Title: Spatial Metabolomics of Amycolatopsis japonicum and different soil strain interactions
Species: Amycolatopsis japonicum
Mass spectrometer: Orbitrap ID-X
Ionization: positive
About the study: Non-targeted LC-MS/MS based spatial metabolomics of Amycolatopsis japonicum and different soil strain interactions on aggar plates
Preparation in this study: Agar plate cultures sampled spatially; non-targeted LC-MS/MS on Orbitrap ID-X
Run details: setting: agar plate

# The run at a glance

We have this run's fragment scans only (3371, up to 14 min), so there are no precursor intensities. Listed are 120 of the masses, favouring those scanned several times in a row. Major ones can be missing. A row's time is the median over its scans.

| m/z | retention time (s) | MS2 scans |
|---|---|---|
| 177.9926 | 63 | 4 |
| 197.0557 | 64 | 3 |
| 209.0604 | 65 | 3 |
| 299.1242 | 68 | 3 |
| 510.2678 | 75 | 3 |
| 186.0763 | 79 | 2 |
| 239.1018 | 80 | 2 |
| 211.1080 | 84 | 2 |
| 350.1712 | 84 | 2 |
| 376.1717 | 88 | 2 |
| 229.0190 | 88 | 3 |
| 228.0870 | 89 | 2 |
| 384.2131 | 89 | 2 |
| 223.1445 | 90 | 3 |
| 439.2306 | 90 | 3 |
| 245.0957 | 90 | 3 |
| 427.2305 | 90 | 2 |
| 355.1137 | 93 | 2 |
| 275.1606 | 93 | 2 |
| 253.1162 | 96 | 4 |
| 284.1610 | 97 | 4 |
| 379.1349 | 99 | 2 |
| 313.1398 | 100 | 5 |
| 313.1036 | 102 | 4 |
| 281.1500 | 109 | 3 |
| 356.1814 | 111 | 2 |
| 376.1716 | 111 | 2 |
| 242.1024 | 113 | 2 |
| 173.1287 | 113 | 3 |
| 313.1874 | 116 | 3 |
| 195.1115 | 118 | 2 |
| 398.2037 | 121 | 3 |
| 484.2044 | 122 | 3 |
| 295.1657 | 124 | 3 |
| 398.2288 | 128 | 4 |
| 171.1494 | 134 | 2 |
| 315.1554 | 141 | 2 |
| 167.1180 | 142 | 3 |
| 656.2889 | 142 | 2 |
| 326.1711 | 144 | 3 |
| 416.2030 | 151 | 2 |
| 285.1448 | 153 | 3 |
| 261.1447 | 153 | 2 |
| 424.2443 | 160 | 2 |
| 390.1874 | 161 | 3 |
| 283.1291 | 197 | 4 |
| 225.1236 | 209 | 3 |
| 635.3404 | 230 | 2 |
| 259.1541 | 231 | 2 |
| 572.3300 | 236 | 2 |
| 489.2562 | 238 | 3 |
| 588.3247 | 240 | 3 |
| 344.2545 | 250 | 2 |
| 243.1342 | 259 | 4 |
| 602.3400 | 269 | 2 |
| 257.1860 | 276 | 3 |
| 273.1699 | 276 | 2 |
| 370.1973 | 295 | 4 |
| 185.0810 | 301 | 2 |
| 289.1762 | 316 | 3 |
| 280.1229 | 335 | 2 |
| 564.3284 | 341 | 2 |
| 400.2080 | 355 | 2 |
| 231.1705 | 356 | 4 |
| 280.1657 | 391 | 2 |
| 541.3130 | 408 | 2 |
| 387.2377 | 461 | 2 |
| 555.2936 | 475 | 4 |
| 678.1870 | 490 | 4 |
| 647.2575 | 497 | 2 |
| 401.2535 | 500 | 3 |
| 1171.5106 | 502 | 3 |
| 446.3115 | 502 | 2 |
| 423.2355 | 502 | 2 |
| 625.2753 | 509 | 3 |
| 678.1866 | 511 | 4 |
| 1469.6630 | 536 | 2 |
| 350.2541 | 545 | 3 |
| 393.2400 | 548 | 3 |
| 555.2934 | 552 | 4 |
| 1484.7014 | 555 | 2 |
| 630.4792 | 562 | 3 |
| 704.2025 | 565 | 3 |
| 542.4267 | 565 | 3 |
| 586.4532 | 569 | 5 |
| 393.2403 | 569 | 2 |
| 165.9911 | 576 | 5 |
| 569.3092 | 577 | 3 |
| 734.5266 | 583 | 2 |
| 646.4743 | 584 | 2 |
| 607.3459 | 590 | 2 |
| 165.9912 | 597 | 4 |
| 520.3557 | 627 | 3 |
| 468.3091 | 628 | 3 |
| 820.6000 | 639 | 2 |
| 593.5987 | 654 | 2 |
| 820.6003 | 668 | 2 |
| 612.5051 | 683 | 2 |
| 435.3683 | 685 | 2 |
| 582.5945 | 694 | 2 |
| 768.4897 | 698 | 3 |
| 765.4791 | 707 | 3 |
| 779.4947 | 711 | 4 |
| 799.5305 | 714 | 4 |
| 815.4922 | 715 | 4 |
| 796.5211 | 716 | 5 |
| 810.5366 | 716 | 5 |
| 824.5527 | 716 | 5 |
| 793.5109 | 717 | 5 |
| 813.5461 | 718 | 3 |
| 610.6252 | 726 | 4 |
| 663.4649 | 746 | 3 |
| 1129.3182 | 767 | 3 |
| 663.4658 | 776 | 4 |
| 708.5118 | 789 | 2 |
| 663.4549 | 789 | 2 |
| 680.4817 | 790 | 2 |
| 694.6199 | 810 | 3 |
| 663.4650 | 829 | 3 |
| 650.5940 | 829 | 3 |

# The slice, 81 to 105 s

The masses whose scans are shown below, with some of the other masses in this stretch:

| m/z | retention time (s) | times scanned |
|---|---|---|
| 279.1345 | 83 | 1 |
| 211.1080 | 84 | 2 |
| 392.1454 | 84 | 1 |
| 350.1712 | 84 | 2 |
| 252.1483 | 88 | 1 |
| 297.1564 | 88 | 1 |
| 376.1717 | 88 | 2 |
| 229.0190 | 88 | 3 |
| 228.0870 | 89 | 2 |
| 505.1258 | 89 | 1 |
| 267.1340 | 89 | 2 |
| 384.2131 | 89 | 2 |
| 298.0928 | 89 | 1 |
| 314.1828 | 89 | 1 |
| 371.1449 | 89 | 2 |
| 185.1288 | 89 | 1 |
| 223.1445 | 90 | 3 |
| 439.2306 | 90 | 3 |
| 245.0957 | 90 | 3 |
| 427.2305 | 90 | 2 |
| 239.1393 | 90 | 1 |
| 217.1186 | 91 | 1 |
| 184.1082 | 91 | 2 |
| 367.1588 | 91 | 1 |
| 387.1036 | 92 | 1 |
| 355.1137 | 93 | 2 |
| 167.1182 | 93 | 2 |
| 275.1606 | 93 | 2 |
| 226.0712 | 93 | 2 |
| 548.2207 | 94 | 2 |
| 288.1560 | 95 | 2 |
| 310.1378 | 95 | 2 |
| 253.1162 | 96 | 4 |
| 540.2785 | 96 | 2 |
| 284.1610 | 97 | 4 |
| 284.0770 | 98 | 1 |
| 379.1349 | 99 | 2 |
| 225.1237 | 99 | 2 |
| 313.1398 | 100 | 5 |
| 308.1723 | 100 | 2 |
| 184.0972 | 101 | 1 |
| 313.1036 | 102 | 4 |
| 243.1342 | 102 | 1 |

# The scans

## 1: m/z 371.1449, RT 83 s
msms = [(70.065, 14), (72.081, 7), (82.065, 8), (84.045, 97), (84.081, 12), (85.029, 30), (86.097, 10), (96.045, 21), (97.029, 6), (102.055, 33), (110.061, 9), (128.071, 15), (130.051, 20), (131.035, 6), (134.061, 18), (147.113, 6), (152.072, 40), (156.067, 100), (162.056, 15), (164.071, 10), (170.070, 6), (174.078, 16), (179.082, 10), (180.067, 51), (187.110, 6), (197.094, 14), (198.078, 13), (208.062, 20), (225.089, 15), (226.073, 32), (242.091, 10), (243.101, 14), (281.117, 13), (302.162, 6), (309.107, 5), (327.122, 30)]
Fragments with one fitting formula: 174.078 C8H8N5+, 102.055 C4H8NO2+, 96.045 C5H6NO+, 86.097 C5H12N+, 85.029 C4H5O2+, 84.081 C5H10N+, 84.045 C4H6NO+, 82.065 C5H8N+, 72.081 C4H10N+, 70.065 C4H8N+. Possible markers: 84.045 (glutamate or glutamine fragment). Formula: undetermined. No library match.

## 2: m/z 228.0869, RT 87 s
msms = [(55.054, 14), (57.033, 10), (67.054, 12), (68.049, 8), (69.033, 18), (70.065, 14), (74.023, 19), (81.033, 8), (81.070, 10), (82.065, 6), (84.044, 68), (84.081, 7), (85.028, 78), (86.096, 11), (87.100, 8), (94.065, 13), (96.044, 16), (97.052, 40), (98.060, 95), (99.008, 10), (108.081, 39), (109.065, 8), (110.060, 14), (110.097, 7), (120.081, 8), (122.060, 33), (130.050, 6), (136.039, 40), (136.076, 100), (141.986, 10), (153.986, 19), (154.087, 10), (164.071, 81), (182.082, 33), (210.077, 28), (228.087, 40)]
The ion is C10H14NO5+. Estimated probability 1.00. Class: Carboxylic acids and derivatives.
Peak formulas, by exact mass: 228.087: C10H14NO5+ (precursor) | 210.077: C10H12NO4+ (loss of H2O) | 182.082: C9H12NO3+ (loss of CH2O2) | 164.071: C9H10NO2+ (loss of CH2O2 + H2O) | 154.087: C8H12NO2+ (loss of C2H2O3) | 136.076: C8H10NO+ (loss of C2H4O4) | 136.039: C7H6NO2+ (loss of C3H8O3) | 130.050: C5H8NO3+ (loss of C5H6O2) | 122.060: C7H8NO+ | 120.081: C8H10N+ | 110.097: C7H12N+ | 110.060: C6H8NO+ | 109.065: C7H9O+ | 108.081: C7H10N+ | 99.008: C4H3O3+ | 98.060: C5H8NO+ | 96.044: C5H6NO+ | 94.065: C6H8N+ | 85.028: C4H5O2+ | 84.081: C5H10N+ | 84.044: C4H6NO+ | 82.065: C5H8N+ | 81.070: C6H9+ | 81.033: C5H5O+ | 74.023: C2H4NO2+ | 70.065: C4H8N+ | 69.033: C4H5O+ | 68.049: C4H6N+ | 67.054: C5H7+ | 57.033: C3H5O+ | 55.054: C4H7+

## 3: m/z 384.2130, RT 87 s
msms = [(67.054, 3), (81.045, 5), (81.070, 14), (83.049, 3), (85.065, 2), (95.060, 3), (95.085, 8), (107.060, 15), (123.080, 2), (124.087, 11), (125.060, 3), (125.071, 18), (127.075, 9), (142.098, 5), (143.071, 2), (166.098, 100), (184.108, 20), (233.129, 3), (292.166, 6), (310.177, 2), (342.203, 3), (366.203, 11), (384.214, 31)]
Likely formula C18H29N3O6 ([M+H]+, ion C18H30N3O6+). Estimated probability 0.97.
Peak formulas, by exact mass: 384.214: C18H30N3O6+ (precursor) | 366.203: C18H28N3O5+ (loss of H2O) | 292.166: C15H22N3O3+ (loss of C3H8O3) | 184.108: C8H14N3O2+ | 166.098: C8H12N3O+ | 142.098: C6H12N3O+ | 127.075: C7H11O2+ | 125.071: C6H9N2O+ | 124.087: C6H10N3+ | 107.060: C6H7N2+ | 95.085: C7H11+ | 81.070: C6H9+ | 81.045: C4H5N2+

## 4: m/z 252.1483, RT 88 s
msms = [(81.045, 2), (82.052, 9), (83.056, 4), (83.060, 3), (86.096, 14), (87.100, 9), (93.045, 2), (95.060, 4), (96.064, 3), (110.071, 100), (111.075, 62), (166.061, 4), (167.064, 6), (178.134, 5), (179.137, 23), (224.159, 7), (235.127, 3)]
Fragments with one fitting formula: 110.071 C5H8N3+, 86.096 C5H12N+. Possible markers: 110.071 (histidine immonium). Formula: undetermined. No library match.

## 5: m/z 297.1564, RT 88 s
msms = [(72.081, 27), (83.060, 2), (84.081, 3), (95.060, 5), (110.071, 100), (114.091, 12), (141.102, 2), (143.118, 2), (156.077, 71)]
Likely formula C13H20N4O4 ([M+H]+, ion C13H21N4O4+). Estimated probability 0.97. Class: Carboxylic acids and derivatives.
Peak formulas, by exact mass: 156.077: C6H10N3O2+ | 114.091: C6H12NO+ | 110.071: C5H8N3+ | 95.060: C5H7N2+ | 72.081: C4H10N+

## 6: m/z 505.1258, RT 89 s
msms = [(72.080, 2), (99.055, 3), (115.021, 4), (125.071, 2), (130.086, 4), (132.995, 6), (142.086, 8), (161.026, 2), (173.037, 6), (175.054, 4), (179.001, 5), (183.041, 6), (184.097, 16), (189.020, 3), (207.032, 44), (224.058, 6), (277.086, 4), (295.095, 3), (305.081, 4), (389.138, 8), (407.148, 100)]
Precursor loses H3PO4 to 407.148. Fragments with one fitting formula: 142.086 C7H12NO2+. Formula: undetermined. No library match.

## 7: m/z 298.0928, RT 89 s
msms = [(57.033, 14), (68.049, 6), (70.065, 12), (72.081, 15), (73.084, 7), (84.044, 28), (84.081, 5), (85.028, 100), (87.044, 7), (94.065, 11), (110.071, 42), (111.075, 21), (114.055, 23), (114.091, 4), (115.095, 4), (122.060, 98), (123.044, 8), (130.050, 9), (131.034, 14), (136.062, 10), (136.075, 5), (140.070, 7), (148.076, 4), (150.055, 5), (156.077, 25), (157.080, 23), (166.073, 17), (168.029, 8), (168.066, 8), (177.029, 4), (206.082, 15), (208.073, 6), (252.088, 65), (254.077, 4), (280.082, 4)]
Likely formula C13H15NO7 ([M+H]+, ion C13H16NO7+). Estimated probability 0.93.
Peak formulas, by exact mass: 206.082: C11H12NO3+ (loss of C2H4O4) | 168.066: C8H10NO3+ | 168.029: C7H6NO4+ | 150.055: C8H8NO2+ | 148.076: C9H10NO+ | 140.070: C7H10NO2+ | 131.034: C5H7O4+ | 130.050: C5H8NO3+ | 123.044: C7H7O2+ | 122.060: C7H8NO+ | 114.091: C6H12NO+ | 114.055: C5H8NO2+ | 94.065: C6H8N+ | 87.044: C4H7O2+ | 85.028: C4H5O2+ | 84.081: C5H10N+ | 84.044: C4H6NO+ | 72.081: C4H10N+ | 70.065: C4H8N+ | 68.049: C4H6N+ | 57.033: C3H5O+

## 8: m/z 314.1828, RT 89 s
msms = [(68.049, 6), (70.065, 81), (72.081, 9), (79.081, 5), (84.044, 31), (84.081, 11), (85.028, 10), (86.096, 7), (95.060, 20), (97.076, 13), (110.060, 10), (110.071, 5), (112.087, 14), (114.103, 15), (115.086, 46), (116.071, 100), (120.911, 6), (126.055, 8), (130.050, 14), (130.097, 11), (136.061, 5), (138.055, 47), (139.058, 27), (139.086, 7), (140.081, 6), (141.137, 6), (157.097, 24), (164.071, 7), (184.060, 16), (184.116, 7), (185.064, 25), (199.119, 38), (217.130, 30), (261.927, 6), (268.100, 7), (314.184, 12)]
Elutes with scan 5, and the two masses fit one molecule, C13H20N4O4, as [M+H]+ there and [M+NH4]+ here. The ion is then C13H24N5O4+.
Ranked candidates for C13H23N5O4 [M+H]+: CC(=O)NC(CCCNC(=N)N)C(=O)N1CCCC1C(=O)O (in silico), p=0.13 | other, p=0.87
Peak formulas, by exact mass: 314.184: C13H24N5O4+ (precursor) | 217.130: C8H17N4O3+ (loss of C5H7NO) | 199.119: C8H15N4O2+ | 184.060: C8H10NO4+ | 164.071: C9H10NO2+ | 157.097: C7H13N2O2+ | 140.081: C6H10N3O+ | 139.086: C7H11N2O+ | 138.055: C7H8NO2+ | 136.061: C5H6N5+ | 130.097: C5H12N3O+ | 130.050: C5H8NO3+ | 126.055: C6H8NO2+ | 116.071: C5H10NO2+ | 115.086: C5H11N2O+ | 114.103: C5H12N3+ | 112.087: C5H10N3+ | 110.071: C5H8N3+ | 110.060: C6H8NO+ | 97.076: C5H9N2+ | 95.060: C5H7N2+ | 86.096: C5H12N+ | 85.028: C4H5O2+ | 84.081: C5H10N+ | 84.044: C4H6NO+ | 72.081: C4H10N+ | 70.065: C4H8N+ | 68.049: C4H6N+

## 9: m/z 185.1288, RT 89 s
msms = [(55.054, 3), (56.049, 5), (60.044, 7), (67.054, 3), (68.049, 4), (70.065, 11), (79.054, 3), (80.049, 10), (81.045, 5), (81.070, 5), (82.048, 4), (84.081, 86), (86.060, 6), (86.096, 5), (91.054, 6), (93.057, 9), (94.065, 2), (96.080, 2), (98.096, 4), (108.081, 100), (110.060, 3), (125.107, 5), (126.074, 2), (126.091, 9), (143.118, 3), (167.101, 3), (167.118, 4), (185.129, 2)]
The ion is C9H17N2O2+. Estimated probability 0.98.
Peak formulas, by exact mass: 185.129: C9H17N2O2+ (precursor) | 126.091: C7H12NO+ (loss of C2H5NO) | 125.107: C7H13N2+ (loss of C2H4O2) | 108.081: C7H10N+ (loss of C2H7NO2) | 91.054: C7H7+ | 86.096: C5H12N+ (loss of C4H5NO2) | 86.060: C4H8NO+ (loss of C5H9NO) | 84.081: C5H10N+ | 81.070: C6H9+ | 81.045: C4H5N2+ | 80.049: C5H6N+ | 70.065: C4H8N+ | 60.044: C2H6NO+ | 56.049: C3H6N+

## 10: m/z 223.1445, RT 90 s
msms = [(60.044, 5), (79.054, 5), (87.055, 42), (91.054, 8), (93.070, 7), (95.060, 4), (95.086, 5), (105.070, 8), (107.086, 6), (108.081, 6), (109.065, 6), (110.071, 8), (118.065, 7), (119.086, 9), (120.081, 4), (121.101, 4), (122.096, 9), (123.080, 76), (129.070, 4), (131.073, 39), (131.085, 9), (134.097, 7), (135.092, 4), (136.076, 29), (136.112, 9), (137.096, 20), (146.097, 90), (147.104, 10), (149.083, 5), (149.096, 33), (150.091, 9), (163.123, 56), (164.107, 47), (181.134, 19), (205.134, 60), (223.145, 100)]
The ion is C12H19N2O2+. Estimated probability 0.98.
Peak formulas, by exact mass: 223.145: C12H19N2O2+ (precursor) | 205.134: C12H17N2O+ (loss of H2O) | 181.134: C10H17N2O+ (loss of C2H2O) | 164.107: C10H14NO+ (loss of C2H5NO) | 163.123: C10H15N2+ (loss of C2H4O2) | 150.091: C9H12NO+ (loss of C3H7NO) | 149.096: C10H13O+ (loss of C2H6N2O) | 147.104: C10H13N+• | 146.097: C10H12N+ (loss of C2H7NO2) | 137.096: C9H13O+ (loss of C3H6N2O) | 136.112: C9H14N+ (loss of C3H5NO2) | 136.076: C8H10NO+ (loss of C4H9NO) | 135.092: C8H11N2+ (loss of C4H8O2) | 134.097: C9H12N+ (loss of C3H7NO2) | 131.085: C10H11+ (loss of C2H8N2O2) | 131.073: C9H9N+• | 129.070: C10H9+ | 123.080: C8H11O+ | 122.096: C8H12N+ | 121.101: C9H13+ | 120.081: C8H10N+ | 119.086: C9H11+ | 118.065: C8H8N+ | 109.065: C7H9O+ | 108.081: C7H10N+ | 107.086: C8H11+ | 105.070: C8H9+ | 95.086: C7H11+ | 95.060: C5H7N2+ | 93.070: C7H9+ | 91.054: C7H7+ | 87.055: C3H7N2O+ | 79.054: C6H7+ | 60.044: C2H6NO+

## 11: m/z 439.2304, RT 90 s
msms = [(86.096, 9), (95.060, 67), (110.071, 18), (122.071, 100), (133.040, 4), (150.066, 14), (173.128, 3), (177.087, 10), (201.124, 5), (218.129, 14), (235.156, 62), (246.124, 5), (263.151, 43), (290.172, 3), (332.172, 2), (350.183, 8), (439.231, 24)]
Fragments with one fitting formula: 122.071 C6H8N3+, 110.071 C5H8N3+, 95.060 C5H7N2+, 86.096 C5H12N+. Possible markers: 110.071 (histidine immonium). Ranked ion formulas (unconfirmed): C19H31N6O6+, score 0.37. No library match.

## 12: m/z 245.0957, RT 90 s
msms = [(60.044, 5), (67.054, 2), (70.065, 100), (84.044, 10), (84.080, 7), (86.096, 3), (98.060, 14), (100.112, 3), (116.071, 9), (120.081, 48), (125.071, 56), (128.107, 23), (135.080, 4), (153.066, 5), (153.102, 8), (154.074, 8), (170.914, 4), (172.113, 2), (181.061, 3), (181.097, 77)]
Tentatively Cyclo(L-Pro-OMet), C[S+]([O-])CCC1NC(=O)C2CCCN2C1=O or a related isomer (C10H16N2O3S, [M+H]+). Estimated probability 0.53. Class: Carboxylic acids and derivatives.
Peak formulas, by exact mass: 181.097: C9H13N2O2+ (loss of CH4OS) | 153.102: C8H13N2O+ (loss of C2H4O2S) | 153.066: C7H9N2O2+ (loss of C3H8OS) | 128.107: C7H14NO+ | 125.071: C6H9N2O+ | 120.081: C8H10N+ | 116.071: C5H10NO2+ | 98.060: C5H8NO+ | 84.080: C5H10N+ | 84.044: C4H6NO+ | 70.065: C4H8N+ | 60.044: C2H6NO+

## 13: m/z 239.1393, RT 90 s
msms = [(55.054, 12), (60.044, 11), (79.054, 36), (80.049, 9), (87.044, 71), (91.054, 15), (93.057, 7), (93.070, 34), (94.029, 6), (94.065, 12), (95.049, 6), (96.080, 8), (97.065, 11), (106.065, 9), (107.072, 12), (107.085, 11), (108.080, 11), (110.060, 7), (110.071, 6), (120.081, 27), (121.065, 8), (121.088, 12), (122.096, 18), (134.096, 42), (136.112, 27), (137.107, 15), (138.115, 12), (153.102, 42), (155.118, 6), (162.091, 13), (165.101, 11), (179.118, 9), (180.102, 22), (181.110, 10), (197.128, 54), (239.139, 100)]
Likely formula C12H18N2O3 ([M+H]+, ion C12H19N2O3+). Estimated probability 0.81.
Peak formulas, by exact mass: 239.139: C12H19N2O3+ (precursor) | 197.128: C10H17N2O2+ (loss of C2H2O) | 181.110: C10H15NO2+• | 180.102: C10H14NO2+ (loss of C2H5NO) | 179.118: C10H15N2O+ (loss of C2H4O2) | 165.101: C9H13N2O+ (loss of C3H6O2) | 162.091: C10H12NO+ (loss of C2H7NO2) | 155.118: C8H15N2O+ (loss of C4H4O2) | 153.102: C8H13N2O+ (loss of C4H6O2) | 137.107: C8H13N2+ | 136.112: C9H14N+ | 134.096: C9H12N+ | 122.096: C8H12N+ | 121.088: C8H11N+• | 121.065: C8H9O+ | 120.081: C8H10N+ | 110.060: C6H8NO+ | 108.080: C7H10N+ | 107.085: C8H11+ | 107.072: C7H9N+• | 106.065: C7H8N+ | 97.065: C6H9O+ | 96.080: C6H10N+ | 95.049: C6H7O+ | 94.065: C6H8N+ | 94.029: C5H4NO+ | 93.070: C7H9+ | 91.054: C7H7+ | 87.044: C4H7O2+ | 80.049: C5H6N+ | 79.054: C6H7+ | 60.044: C2H6NO+ | 55.054: C4H7+

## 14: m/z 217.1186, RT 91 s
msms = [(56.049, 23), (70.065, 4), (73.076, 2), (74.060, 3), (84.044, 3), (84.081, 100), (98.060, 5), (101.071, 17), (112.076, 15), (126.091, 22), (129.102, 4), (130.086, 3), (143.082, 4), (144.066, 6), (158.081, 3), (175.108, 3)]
Likely formula C9H16N2O4 ([M+H]+, ion C9H17N2O4+). Estimated probability 0.96. Class: Carboxylic acids and derivatives.
Ranked candidates for C9H16N2O4 [M+H]+: 2,5-Bis(acetylamino)pentanoic acid, CC(=O)NCCCC(NC(C)=O)C(=O)O, p=0.08 | CCC(=O)NCCC(NC(C)=O)C(=O)O (in silico), p=0.03 | other, p=0.89
Peak formulas, by exact mass: 144.066: C6H10NO3+ (loss of C3H7NO) | 143.082: C6H11N2O2+ (loss of C3H6O2) | 126.091: C7H12NO+ (loss of C2H5NO3) | 112.076: C6H10NO+ | 101.071: C4H9N2O+ | 98.060: C5H8NO+ | 84.081: C5H10N+ | 56.049: C3H6N+

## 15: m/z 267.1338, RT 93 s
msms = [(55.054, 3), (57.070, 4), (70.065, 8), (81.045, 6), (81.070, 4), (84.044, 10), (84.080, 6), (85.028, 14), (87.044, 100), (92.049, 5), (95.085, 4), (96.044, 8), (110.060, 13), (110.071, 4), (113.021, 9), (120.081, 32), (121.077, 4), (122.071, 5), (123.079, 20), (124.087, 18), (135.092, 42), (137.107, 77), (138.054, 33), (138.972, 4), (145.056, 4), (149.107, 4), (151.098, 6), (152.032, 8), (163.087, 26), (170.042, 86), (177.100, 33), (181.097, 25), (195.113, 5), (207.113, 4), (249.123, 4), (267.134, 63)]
Likely formula C13H18N2O4 ([M+H]+, ion C13H19N2O4+). This scan alone may not settle the call. Estimated probability 0.73.
Peak formulas, by exact mass: 267.134: C13H19N2O4+ (precursor) | 195.113: C10H15N2O2+ (loss of C3H4O2) | 181.097: C9H13N2O2+ (loss of C4H6O2) | 163.087: C9H11N2O+ | 149.107: C9H13N2+ | 138.054: C7H8NO2+ | 137.107: C8H13N2+ | 135.092: C8H11N2+ | 120.081: C8H10N+ | 110.060: C6H8NO+ | 96.044: C5H6NO+ | 95.085: C7H11+ | 92.049: C6H6N+ | 87.044: C4H7O2+ | 85.028: C4H5O2+ | 84.080: C5H10N+ | 84.044: C4H6NO+ | 81.070: C6H9+ | 81.045: C4H5N2+ | 70.065: C4H8N+

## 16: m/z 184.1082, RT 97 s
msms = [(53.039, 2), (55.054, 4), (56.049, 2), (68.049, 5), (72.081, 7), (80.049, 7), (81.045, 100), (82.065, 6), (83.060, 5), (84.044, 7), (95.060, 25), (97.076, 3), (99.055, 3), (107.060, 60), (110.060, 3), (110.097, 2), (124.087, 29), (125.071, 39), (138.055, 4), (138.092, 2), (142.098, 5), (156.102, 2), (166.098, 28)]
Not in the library, but it fragments like Histidinol (NC(CO)Cc1cnc[nH]1) offset by +42.0106 = +C2H2O. So [M+H]+ of C8H13N3O2. The link is tentative.
Peak formulas, by exact mass: 166.098: C8H12N3O+ (loss of H2O) | 142.098: C6H12N3O+ (loss of C2H2O) | 125.071: C6H9N2O+ (loss of C2H5NO) | 124.087: C6H10N3+ (loss of C2H4O2) | 110.060: C6H8NO+ (loss of C2H6N2O) | 107.060: C6H7N2+ (loss of C2H7NO2) | 99.055: C4H7N2O+ (loss of C4H7NO) | 97.076: C5H9N2+ (loss of C3H5NO2) | 95.060: C5H7N2+ (loss of C3H7NO2) | 83.060: C4H7N2+ | 81.045: C4H5N2+ | 80.049: C5H6N+ | 68.049: C4H6N+ | 56.049: C3H6N+ | 53.039: C4H5+

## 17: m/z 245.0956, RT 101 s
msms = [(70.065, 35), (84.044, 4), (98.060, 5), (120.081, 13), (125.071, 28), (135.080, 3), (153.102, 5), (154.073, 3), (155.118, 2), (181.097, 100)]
Tentatively Cyclo(L-Pro-OMet), C[S+]([O-])CCC1NC(=O)C2CCCN2C1=O or a related isomer (C10H16N2O3S, [M+H]+). Estimated probability 0.56. Class: Carboxylic acids and derivatives.
Peak formulas, by exact mass: 181.097: C9H13N2O2+ (loss of CH4OS) | 153.102: C8H13N2O+ (loss of C2H4O2S) | 125.071: C6H9N2O+ | 120.081: C8H10N+ | 98.060: C5H8NO+ | 70.065: C4H8N+

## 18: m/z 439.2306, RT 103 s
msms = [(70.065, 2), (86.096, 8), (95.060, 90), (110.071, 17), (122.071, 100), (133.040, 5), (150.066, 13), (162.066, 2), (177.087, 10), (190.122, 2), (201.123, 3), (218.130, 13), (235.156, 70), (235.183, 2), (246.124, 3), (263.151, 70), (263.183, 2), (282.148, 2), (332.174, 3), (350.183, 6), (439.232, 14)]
Fragments with one fitting formula: 122.071 C6H8N3+, 110.071 C5H8N3+, 95.060 C5H7N2+, 86.096 C5H12N+. Possible markers: 110.071 (histidine immonium). Ranked ion formulas (unconfirmed): C19H31N6O6+, score 0.13. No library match.

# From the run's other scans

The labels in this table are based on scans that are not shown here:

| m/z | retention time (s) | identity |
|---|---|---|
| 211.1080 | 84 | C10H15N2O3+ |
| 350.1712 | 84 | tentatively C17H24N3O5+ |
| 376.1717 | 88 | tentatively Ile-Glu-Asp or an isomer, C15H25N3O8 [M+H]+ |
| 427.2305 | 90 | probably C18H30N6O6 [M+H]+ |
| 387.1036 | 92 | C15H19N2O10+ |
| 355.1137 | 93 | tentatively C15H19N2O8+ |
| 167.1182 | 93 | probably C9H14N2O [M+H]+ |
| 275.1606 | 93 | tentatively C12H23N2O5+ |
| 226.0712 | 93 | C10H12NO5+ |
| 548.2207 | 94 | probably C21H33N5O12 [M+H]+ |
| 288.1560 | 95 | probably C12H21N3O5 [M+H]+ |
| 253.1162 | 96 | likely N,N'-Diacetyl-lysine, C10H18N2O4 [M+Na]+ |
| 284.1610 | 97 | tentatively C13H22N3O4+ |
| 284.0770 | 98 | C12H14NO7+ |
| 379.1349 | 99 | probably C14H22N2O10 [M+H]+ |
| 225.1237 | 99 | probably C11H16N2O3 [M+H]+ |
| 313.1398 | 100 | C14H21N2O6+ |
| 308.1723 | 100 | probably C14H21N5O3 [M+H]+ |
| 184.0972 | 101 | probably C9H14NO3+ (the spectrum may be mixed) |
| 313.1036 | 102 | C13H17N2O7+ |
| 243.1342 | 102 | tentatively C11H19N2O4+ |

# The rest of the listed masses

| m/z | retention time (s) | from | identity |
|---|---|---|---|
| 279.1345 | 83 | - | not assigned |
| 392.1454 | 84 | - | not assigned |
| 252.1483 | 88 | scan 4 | not assigned |
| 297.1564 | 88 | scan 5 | probably C13H20N4O4 [M+H]+ |
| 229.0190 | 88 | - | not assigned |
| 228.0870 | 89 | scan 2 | C10H14NO5+ |
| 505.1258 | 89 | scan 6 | not assigned |
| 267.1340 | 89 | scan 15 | probably C13H18N2O4 [M+H]+ |
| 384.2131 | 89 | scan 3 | probably C18H29N3O6 [M+H]+ |
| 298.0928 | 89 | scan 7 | probably C13H15NO7 [M+H]+ |
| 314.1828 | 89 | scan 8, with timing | probably [M+NH4]+ of the molecule that gives 297.1564 (C13H20N4O4) |
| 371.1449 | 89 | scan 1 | not assigned |
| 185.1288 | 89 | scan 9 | C9H17N2O2+ |
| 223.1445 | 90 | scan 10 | C12H19N2O2+ |
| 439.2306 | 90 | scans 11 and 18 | not assigned |
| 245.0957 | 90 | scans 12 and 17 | tentatively Cyclo(L-Pro-OMet) or an isomer, C10H16N2O3S [M+H]+ |
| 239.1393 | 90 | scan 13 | probably C12H18N2O3 [M+H]+ |
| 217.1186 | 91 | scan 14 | probably C9H16N2O4 [M+H]+ |
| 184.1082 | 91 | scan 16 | probably C8H13N3O2 [M+H]+ |
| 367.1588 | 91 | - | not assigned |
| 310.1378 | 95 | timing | probably [M+Na]+ of the molecule that gives 288.1560 (C12H21N3O5) |
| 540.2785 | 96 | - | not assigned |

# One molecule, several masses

- At 88 s, 2 masses probably come from one molecule, C13H20N4O4: 297.1564 [M+H]+ and 314.1828 [M+NH4]+.
- At 95 s, 2 masses probably come from one molecule, C12H21N3O5: 288.1560 [M+H]+ and 310.1378 [M+Na]+.